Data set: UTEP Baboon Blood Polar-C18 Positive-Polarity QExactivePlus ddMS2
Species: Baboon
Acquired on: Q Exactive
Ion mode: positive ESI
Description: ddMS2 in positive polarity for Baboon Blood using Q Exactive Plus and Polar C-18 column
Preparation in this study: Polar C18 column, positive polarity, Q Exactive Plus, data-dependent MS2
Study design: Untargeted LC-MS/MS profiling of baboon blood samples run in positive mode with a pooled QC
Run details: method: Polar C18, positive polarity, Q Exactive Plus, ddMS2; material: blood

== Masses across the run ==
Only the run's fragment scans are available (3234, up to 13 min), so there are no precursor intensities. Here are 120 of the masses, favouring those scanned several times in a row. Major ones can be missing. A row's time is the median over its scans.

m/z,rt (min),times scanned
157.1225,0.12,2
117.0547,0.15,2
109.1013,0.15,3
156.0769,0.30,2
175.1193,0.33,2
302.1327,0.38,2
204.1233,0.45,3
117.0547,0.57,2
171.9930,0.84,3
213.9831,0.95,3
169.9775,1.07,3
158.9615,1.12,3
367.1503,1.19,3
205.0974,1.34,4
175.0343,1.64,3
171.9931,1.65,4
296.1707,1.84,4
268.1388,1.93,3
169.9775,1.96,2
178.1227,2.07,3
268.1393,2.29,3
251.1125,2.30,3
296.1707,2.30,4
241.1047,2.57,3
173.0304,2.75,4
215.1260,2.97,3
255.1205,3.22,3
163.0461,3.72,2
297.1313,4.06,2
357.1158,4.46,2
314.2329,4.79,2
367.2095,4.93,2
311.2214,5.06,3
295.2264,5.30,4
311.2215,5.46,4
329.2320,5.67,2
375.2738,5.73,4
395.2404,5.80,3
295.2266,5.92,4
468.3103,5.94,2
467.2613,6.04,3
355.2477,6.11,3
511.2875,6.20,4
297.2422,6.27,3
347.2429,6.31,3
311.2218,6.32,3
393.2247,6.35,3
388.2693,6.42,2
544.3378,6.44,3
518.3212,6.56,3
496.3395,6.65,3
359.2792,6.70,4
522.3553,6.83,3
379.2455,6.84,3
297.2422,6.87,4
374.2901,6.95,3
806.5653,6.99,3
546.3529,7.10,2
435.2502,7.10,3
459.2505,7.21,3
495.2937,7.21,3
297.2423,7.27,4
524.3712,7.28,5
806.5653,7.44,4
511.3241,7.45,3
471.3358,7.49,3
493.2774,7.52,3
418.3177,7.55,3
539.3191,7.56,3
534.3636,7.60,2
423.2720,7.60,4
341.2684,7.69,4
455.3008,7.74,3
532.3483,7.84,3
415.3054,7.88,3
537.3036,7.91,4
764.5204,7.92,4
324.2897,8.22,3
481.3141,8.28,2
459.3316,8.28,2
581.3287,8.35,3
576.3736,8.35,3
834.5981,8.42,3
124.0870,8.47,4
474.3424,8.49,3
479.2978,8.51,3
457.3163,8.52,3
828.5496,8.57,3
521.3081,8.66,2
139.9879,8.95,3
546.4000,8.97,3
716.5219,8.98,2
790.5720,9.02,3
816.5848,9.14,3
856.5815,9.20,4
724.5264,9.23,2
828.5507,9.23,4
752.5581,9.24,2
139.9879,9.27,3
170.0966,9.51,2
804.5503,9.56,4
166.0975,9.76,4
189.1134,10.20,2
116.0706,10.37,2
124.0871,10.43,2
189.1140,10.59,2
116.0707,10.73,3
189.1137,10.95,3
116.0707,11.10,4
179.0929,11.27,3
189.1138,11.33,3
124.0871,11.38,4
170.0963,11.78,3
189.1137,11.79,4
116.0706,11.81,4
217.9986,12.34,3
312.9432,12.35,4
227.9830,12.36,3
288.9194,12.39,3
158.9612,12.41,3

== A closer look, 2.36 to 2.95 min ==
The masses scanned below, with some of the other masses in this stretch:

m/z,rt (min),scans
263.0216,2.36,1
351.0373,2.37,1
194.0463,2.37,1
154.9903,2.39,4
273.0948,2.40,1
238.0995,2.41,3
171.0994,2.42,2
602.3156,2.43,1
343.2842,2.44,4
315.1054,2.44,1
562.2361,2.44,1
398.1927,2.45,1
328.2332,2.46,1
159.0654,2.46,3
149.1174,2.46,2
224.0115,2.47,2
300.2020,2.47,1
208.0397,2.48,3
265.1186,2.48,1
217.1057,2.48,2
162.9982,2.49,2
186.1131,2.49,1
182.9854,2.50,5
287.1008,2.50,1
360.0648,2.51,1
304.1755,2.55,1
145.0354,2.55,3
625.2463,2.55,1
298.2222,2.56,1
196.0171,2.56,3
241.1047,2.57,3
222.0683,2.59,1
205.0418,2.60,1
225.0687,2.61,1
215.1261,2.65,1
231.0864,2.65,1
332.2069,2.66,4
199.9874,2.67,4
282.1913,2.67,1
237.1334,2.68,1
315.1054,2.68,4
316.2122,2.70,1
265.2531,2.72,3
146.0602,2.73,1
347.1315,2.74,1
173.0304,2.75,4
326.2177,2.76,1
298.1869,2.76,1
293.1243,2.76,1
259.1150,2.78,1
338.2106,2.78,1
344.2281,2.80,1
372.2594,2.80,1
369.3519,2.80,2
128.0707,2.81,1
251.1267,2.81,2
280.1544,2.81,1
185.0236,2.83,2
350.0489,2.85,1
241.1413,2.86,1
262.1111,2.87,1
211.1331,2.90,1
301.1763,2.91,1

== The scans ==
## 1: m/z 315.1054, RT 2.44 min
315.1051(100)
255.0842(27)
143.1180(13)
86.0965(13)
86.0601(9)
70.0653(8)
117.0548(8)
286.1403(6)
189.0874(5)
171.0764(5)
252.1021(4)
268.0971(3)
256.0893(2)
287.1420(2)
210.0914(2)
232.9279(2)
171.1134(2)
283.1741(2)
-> Losses from the precursor: C2H4O2 to 255.0842. Low-mass fragments fit 171.0764 C7H11N2O3+, 117.0548 C5H9O3+, 86.0965 C5H12N+, 86.0601 C4H8NO+, 70.0653 C4H8N+. Formula: undetermined. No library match.

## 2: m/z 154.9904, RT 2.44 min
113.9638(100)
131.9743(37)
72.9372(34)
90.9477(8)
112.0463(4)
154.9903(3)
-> Likely inorganic or metal-containing ion. Confidence 0.80.

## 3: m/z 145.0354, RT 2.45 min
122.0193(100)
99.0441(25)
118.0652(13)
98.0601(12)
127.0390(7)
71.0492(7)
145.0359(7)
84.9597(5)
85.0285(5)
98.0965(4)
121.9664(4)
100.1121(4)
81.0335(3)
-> Low-mass fragments fit 99.0441 C5H7O2+, 71.0492 C4H7O+. Formula: undetermined. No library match.

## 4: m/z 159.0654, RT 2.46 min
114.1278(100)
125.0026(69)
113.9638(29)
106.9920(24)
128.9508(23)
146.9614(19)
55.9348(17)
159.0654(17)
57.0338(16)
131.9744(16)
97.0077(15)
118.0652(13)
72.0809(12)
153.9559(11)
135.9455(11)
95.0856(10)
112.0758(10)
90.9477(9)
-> Ion formula probably C7H11O4+. This scan alone may not settle the call. Some main peaks are unassigned, so the spectrum may be mixed.

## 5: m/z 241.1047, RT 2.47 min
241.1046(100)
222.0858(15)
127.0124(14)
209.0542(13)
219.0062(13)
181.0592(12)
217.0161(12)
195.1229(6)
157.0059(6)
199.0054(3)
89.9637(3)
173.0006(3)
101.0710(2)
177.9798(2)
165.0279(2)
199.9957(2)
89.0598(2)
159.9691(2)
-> Low-mass fragments fit 101.0710 C4H9N2O+, 89.0598 C4H9O2+. Formula: undetermined. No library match.

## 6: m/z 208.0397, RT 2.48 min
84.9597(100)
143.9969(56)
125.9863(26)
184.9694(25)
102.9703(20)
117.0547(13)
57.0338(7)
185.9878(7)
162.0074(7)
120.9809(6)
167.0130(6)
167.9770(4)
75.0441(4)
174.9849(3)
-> Likely calcium adduct ion: CaC7H10N3O2+. Confidence 0.66.

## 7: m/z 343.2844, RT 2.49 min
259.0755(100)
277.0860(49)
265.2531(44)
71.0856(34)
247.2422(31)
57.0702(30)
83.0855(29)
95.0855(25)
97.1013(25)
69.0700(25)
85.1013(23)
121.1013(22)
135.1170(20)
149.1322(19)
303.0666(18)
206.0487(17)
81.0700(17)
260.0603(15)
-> Composition C20H39O4+; not identified further. Confidence 1.00.
Peaks:
m/z 57.0702 C4H9+
m/z 69.0700 C5H9+
m/z 71.0856 C5H11+
m/z 81.0700 C6H9+
m/z 83.0855 C6H11+
m/z 85.1013 C6H13+
m/z 95.0855 C7H11+
m/z 97.1013 C7H13+
m/z 121.1013 C9H13+
m/z 135.1170 C10H15+
m/z 149.1322 C11H17+
m/z 247.2422 C18H31+
m/z 265.2531 C18H33O+

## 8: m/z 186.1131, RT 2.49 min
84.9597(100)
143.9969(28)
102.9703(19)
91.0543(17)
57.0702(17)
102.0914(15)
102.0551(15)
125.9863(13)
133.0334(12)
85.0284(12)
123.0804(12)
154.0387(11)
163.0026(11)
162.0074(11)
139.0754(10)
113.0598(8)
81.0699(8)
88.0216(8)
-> Ion formula probably C9H16NO3+. This spectrum alone may not be enough to confirm it. Some main peaks are unassigned, so the spectrum may be mixed.

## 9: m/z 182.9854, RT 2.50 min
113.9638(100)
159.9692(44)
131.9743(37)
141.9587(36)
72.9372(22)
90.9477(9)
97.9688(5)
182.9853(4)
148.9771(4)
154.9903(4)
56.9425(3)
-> Likely inorganic or metal-containing ion. Confidence 0.80.

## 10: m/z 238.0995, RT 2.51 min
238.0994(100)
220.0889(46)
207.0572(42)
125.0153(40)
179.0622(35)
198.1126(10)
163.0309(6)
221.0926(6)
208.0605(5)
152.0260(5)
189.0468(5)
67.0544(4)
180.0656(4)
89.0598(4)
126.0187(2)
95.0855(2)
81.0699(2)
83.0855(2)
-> [M+H]+ of C13H16ClNO, probably Ketamine, CNC1(c2ccccc2Cl)CCCCC1=O. Confidence 0.82. Likely class: Benzene and substituted derivatives.
Ranked candidates for C13H16ClNO [M+H]+:
Ketamine, CNC1(c2ccccc2Cl)CCCCC1=O 0.82
1-(2-Chloro-N-methylbenzimidoyl)cyclopentanol, CN=C(c1ccccc1Cl)C1(O)CCCC1 0.05
1-(2-chlorophenyl)-2-methyliminocyclohexan-1-ol, CN=C1CCCCC1(O)c1ccccc1Cl 0.04
not listed 0.09
Peaks:
m/z 67.0544 C5H7+
m/z 81.0699 C6H9+
m/z 95.0855 C7H11+
m/z 125.0153 C7H6Cl+ chlorobenzyl
m/z 152.0260 C8H7ClN+
m/z 163.0309 C10H8Cl+
m/z 179.0622 C11H12Cl+
m/z 189.0468 C12H10Cl+
m/z 207.0572 C12H12ClO+
m/z 220.0889 C13H15ClN+
m/z 238.0994 C13H17ClNO+ precursor

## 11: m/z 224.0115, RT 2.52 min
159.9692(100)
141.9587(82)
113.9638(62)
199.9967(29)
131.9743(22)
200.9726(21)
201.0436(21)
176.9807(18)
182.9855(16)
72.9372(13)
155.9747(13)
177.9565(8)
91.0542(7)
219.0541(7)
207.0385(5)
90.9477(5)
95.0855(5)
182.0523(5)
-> Likely inorganic or metal-containing ion. Confidence 0.80.

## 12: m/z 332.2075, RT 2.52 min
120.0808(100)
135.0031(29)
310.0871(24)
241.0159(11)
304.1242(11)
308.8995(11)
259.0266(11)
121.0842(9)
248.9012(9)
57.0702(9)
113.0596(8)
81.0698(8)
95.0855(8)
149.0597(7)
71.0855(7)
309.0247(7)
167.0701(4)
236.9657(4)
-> Low-mass fragments fit 120.0808 C8H10N+, 113.0596 C6H9O2+, 95.0855 C7H11+, 81.0698 C6H9+, 71.0855 C5H11+, 57.0702 C4H9+. Formula candidates: C16H30NO6+, score 0.12. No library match.

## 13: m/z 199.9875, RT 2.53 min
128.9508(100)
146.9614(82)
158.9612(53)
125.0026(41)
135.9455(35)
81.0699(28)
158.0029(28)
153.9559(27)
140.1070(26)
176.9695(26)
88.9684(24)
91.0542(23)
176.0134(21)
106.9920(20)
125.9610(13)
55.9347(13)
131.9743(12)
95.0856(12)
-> Likely iron adduct ion: FeC5H8N2O3+. Confidence 0.95.

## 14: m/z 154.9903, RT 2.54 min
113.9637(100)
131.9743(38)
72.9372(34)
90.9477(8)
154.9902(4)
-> Likely inorganic or metal-containing ion. Confidence 0.80.

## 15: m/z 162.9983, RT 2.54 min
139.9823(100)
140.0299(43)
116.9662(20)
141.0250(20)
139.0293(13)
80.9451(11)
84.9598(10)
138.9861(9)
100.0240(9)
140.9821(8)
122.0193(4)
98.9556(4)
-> Likely inorganic or metal-containing ion. Confidence 0.80.

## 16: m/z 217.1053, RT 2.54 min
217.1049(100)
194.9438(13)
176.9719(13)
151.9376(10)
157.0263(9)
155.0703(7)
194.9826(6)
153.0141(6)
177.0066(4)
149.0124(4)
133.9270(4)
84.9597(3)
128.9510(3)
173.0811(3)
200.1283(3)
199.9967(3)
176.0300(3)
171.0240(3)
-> Low-mass fragments fit 155.0703 C8H11O3+. Formula: undetermined. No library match.

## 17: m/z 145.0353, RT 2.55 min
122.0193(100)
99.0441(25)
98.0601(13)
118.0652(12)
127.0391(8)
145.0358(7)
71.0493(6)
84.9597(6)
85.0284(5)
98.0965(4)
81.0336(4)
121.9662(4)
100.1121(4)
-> Low-mass fragments fit 99.0441 C5H7O2+, 71.0493 C4H7O+. Formula: undetermined. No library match.

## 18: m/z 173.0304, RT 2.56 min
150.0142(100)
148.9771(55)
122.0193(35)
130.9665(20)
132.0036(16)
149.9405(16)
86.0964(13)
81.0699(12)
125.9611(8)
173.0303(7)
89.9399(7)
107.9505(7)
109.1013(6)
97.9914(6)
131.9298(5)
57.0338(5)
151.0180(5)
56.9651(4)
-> Formula: undetermined. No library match.

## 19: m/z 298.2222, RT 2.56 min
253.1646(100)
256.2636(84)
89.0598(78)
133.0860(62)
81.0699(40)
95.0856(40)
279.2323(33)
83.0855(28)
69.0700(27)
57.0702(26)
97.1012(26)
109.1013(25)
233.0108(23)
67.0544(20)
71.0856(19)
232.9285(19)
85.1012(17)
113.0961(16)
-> Losses from the precursor: C2H7N to 253.1646. Low-mass fragments fit 97.1012 C7H13+, 95.0856 C7H11+, 89.0598 C4H9O2+, 85.1012 C6H13+, 83.0855 C6H11+, 81.0699 C6H9+, 71.0856 C5H11+, 69.0700 C5H9+, 67.0544 C5H7+, 57.0702 C4H9+. Formula: undetermined. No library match.

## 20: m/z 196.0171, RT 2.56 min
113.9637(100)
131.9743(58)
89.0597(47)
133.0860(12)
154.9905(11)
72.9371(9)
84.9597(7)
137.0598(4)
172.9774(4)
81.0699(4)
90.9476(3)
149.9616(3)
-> Likely iron adduct ion: FeC6H10N3O+. Confidence 0.73.

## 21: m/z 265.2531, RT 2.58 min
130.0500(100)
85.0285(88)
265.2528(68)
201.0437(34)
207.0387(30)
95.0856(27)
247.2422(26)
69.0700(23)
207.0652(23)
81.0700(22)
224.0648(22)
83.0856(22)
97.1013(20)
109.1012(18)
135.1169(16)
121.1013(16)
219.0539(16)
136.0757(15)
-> Composition C18H33O+; not identified further. Some main peaks are unassigned, so the spectrum may be mixed.

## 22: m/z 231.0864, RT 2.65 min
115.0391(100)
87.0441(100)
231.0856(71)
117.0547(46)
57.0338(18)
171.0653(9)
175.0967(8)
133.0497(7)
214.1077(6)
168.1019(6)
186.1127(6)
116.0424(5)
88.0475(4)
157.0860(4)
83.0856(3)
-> Ion formula probably C10H15O6+. Confidence 0.76.
Peaks:
m/z 57.0338 C3H5O+
m/z 87.0441 C4H7O2+
m/z 115.0391 C5H7O3+
m/z 117.0547 C5H9O3+
m/z 133.0497 C5H9O4+
m/z 171.0653 C8H11O4+
m/z 175.0967 C8H15O4+
m/z 231.0856 C10H15O6+ precursor

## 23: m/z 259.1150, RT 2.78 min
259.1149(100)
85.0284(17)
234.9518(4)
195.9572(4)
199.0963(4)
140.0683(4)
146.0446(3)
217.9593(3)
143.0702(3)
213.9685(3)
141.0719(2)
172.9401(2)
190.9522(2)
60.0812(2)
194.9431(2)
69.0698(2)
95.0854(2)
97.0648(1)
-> Ion formula probably C10H20NaO6+. Another ion of the same compound would help confirm this.

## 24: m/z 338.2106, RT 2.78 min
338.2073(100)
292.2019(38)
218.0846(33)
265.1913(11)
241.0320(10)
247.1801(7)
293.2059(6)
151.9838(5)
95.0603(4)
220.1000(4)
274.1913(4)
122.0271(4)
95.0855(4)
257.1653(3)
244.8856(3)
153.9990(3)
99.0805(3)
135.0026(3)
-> Low-mass fragments fit 99.0805 C6H11O+, 95.0855 C7H11+, 95.0603 C5H7N2+. Formula: undetermined. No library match.

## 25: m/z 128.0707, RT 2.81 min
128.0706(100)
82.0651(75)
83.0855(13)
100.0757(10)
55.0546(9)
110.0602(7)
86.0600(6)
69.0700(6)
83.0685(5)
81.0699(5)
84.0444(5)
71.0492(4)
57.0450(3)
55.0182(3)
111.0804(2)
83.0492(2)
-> Composition C6H10NO2+; not identified further. Confidence 1.00.
Peaks:
m/z 55.0546 C4H7+
m/z 69.0700 C5H9+
m/z 71.0492 C4H7O+
m/z 82.0651 C5H8N+
m/z 84.0444 C4H6NO+
m/z 86.0600 C4H8NO+
m/z 100.0757 C5H10NO+
m/z 110.0602 C6H8NO+
m/z 128.0706 C6H10NO2+ precursor

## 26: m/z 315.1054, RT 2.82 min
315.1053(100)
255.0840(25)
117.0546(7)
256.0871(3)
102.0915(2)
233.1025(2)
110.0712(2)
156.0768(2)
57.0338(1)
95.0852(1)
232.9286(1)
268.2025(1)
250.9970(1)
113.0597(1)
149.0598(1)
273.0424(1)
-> C12H20NaO8+; most likely C12H20O8 as [M+Na]+. No structure assigned. Confidence 0.97. Likely class: Glycerolipids.
Peaks:
m/z 57.0338 C3H5O+
m/z 95.0852 C7H11+
m/z 117.0546 C5H9O3+
m/z 233.1025 C10H17O6+
m/z 255.0840 C10H16NaO6+
m/z 315.1053 C12H20NaO8+ precursor

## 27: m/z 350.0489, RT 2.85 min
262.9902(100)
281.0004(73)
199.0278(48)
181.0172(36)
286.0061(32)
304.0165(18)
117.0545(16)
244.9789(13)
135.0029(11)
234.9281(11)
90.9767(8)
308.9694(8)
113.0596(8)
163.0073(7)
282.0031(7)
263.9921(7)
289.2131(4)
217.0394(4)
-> Low-mass fragments fit 117.0545 C5H9O3+, 113.0596 C6H9O2+. Formula: undetermined. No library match.

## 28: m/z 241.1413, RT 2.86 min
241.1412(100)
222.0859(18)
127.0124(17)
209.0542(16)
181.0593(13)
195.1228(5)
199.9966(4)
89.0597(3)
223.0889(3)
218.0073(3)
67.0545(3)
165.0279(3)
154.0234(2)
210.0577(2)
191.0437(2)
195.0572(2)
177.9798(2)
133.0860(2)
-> Low-mass fragments fit 133.0860 C6H13O3+, 89.0597 C4H9O2+. Formula: undetermined. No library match.

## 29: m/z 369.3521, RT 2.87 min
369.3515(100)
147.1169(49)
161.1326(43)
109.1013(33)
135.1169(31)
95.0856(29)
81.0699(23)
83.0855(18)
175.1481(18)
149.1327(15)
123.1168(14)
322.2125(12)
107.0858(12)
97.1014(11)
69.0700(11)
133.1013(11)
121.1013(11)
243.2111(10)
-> Composition C27H45+; not identified further. Confidence 1.00. Likely class: Steroids and steroid derivatives.
Peaks:
m/z 69.0700 C5H9+
m/z 81.0699 C6H9+
m/z 83.0855 C6H11+
m/z 95.0856 C7H11+
m/z 97.1014 C7H13+
m/z 107.0858 C8H11+
m/z 109.1013 C8H13+
m/z 121.1013 C9H13+
m/z 123.1168 C9H15+
m/z 133.1013 C10H13+
m/z 135.1169 C10H15+
m/z 147.1169 C11H15+
m/z 149.1327 C11H17+
m/z 161.1326 C12H17+
m/z 175.1481 C13H19+
m/z 243.2111 C18H27+
m/z 369.3515 C27H45+ precursor

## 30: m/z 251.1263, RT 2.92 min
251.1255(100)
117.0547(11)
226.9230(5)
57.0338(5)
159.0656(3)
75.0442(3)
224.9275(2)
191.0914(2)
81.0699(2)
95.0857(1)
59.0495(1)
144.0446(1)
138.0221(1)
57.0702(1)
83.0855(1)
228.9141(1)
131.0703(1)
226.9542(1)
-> Low-mass fragments fit 131.0703 C6H11O3+, 117.0547 C5H9O3+, 95.0857 C7H11+, 83.0855 C6H11+, 81.0699 C6H9+, 75.0442 C3H7O2+, 59.0495 C3H7O+, 57.0702 C4H9+, 57.0338 C3H5O+. Formula: undetermined. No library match.

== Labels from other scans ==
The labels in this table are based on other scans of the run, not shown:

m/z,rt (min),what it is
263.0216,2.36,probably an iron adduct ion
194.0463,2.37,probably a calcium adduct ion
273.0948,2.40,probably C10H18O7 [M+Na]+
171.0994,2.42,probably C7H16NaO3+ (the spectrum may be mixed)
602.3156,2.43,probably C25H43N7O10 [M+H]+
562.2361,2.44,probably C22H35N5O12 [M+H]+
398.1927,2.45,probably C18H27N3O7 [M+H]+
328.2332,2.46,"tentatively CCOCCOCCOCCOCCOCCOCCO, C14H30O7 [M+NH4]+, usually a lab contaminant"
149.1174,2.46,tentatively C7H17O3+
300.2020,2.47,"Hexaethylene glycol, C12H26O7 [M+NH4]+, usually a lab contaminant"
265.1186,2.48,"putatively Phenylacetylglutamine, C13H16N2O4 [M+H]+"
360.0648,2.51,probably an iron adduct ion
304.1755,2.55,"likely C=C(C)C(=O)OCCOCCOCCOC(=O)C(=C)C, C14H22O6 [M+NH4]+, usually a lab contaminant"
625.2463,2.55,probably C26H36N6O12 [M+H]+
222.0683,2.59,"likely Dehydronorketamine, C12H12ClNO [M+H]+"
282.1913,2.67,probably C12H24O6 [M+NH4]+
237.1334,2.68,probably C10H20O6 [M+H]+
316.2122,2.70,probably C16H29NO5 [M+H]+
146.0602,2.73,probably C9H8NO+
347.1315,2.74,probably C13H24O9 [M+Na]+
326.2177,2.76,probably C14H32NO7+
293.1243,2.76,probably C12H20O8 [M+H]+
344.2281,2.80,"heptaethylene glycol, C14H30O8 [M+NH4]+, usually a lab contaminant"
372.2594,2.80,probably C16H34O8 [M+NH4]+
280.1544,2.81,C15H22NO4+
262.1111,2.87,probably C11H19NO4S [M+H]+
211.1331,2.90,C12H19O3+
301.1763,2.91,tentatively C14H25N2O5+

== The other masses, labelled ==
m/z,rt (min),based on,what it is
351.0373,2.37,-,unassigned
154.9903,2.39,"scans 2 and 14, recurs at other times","probably an inorganic or metal-containing ion (perhaps background, or a peak's tail)"
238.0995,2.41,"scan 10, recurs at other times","likely Ketamine, C13H16ClNO [M+H]+ (perhaps background, or a peak's tail)"
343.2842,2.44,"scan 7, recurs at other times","C20H39O4+ (perhaps background, or a peak's tail)"
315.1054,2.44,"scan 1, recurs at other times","unassigned (perhaps background, or a peak's tail)"
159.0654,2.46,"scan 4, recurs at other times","tentatively C7H11O4+ (the spectrum may be mixed) (perhaps background, or a peak's tail)"
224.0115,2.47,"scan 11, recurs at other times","probably an inorganic or metal-containing ion (perhaps background, or a peak's tail)"
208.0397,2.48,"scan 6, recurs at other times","probably a calcium adduct ion (perhaps background, or a peak's tail)"
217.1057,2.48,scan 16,unassigned
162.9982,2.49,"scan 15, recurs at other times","probably an inorganic or metal-containing ion (perhaps background, or a peak's tail)"
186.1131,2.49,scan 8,tentatively C9H16NO3+ (the spectrum may be mixed)
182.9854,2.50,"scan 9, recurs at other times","probably an inorganic or metal-containing ion (perhaps background, or a peak's tail)"
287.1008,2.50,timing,probably [M+Na]+ of the molecule that gives 265.1186 (putatively Phenylacetylglutamine)
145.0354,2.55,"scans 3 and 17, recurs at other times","unassigned (perhaps background, or a peak's tail)"
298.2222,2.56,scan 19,unassigned
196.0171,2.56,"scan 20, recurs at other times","probably an iron adduct ion (perhaps background, or a peak's tail)"
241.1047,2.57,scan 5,unassigned
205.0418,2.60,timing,probably [M+H-NH3]+ of the molecule that gives 222.0683 (likely Dehydronorketamine)
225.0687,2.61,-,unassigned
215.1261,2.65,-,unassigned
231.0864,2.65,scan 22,tentatively C10H15O6+
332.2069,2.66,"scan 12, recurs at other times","unassigned (perhaps background, or a peak's tail)"
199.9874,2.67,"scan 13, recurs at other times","probably an iron adduct ion (perhaps background, or a peak's tail)"
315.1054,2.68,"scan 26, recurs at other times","probably C12H20O8 [M+Na]+ (perhaps background, or a peak's tail)"
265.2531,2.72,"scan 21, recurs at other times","probably C18H33O+ (the spectrum may be mixed) (perhaps background, or a peak's tail)"
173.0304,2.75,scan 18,unassigned
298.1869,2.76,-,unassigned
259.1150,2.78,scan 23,tentatively C10H20NaO6+
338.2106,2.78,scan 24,unassigned
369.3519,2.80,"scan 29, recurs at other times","C27H45+ (perhaps background, or a peak's tail)"
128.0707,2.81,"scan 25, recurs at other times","C6H10NO2+ (perhaps background, or a peak's tail)"
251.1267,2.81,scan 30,unassigned
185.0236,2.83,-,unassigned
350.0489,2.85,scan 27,unassigned
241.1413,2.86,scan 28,unassigned

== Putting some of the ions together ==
- At 2.48 min, 2 masses probably come from one molecule, putatively Phenylacetylglutamine (C13H16N2O4): 265.1186 [M+H]+ and 287.1008 [M+Na]+.
- At 2.59 min, 2 masses probably come from one molecule, likely Dehydronorketamine (C12H12ClNO): 222.0683 [M+H]+ and 205.0418 [M+H-NH3]+.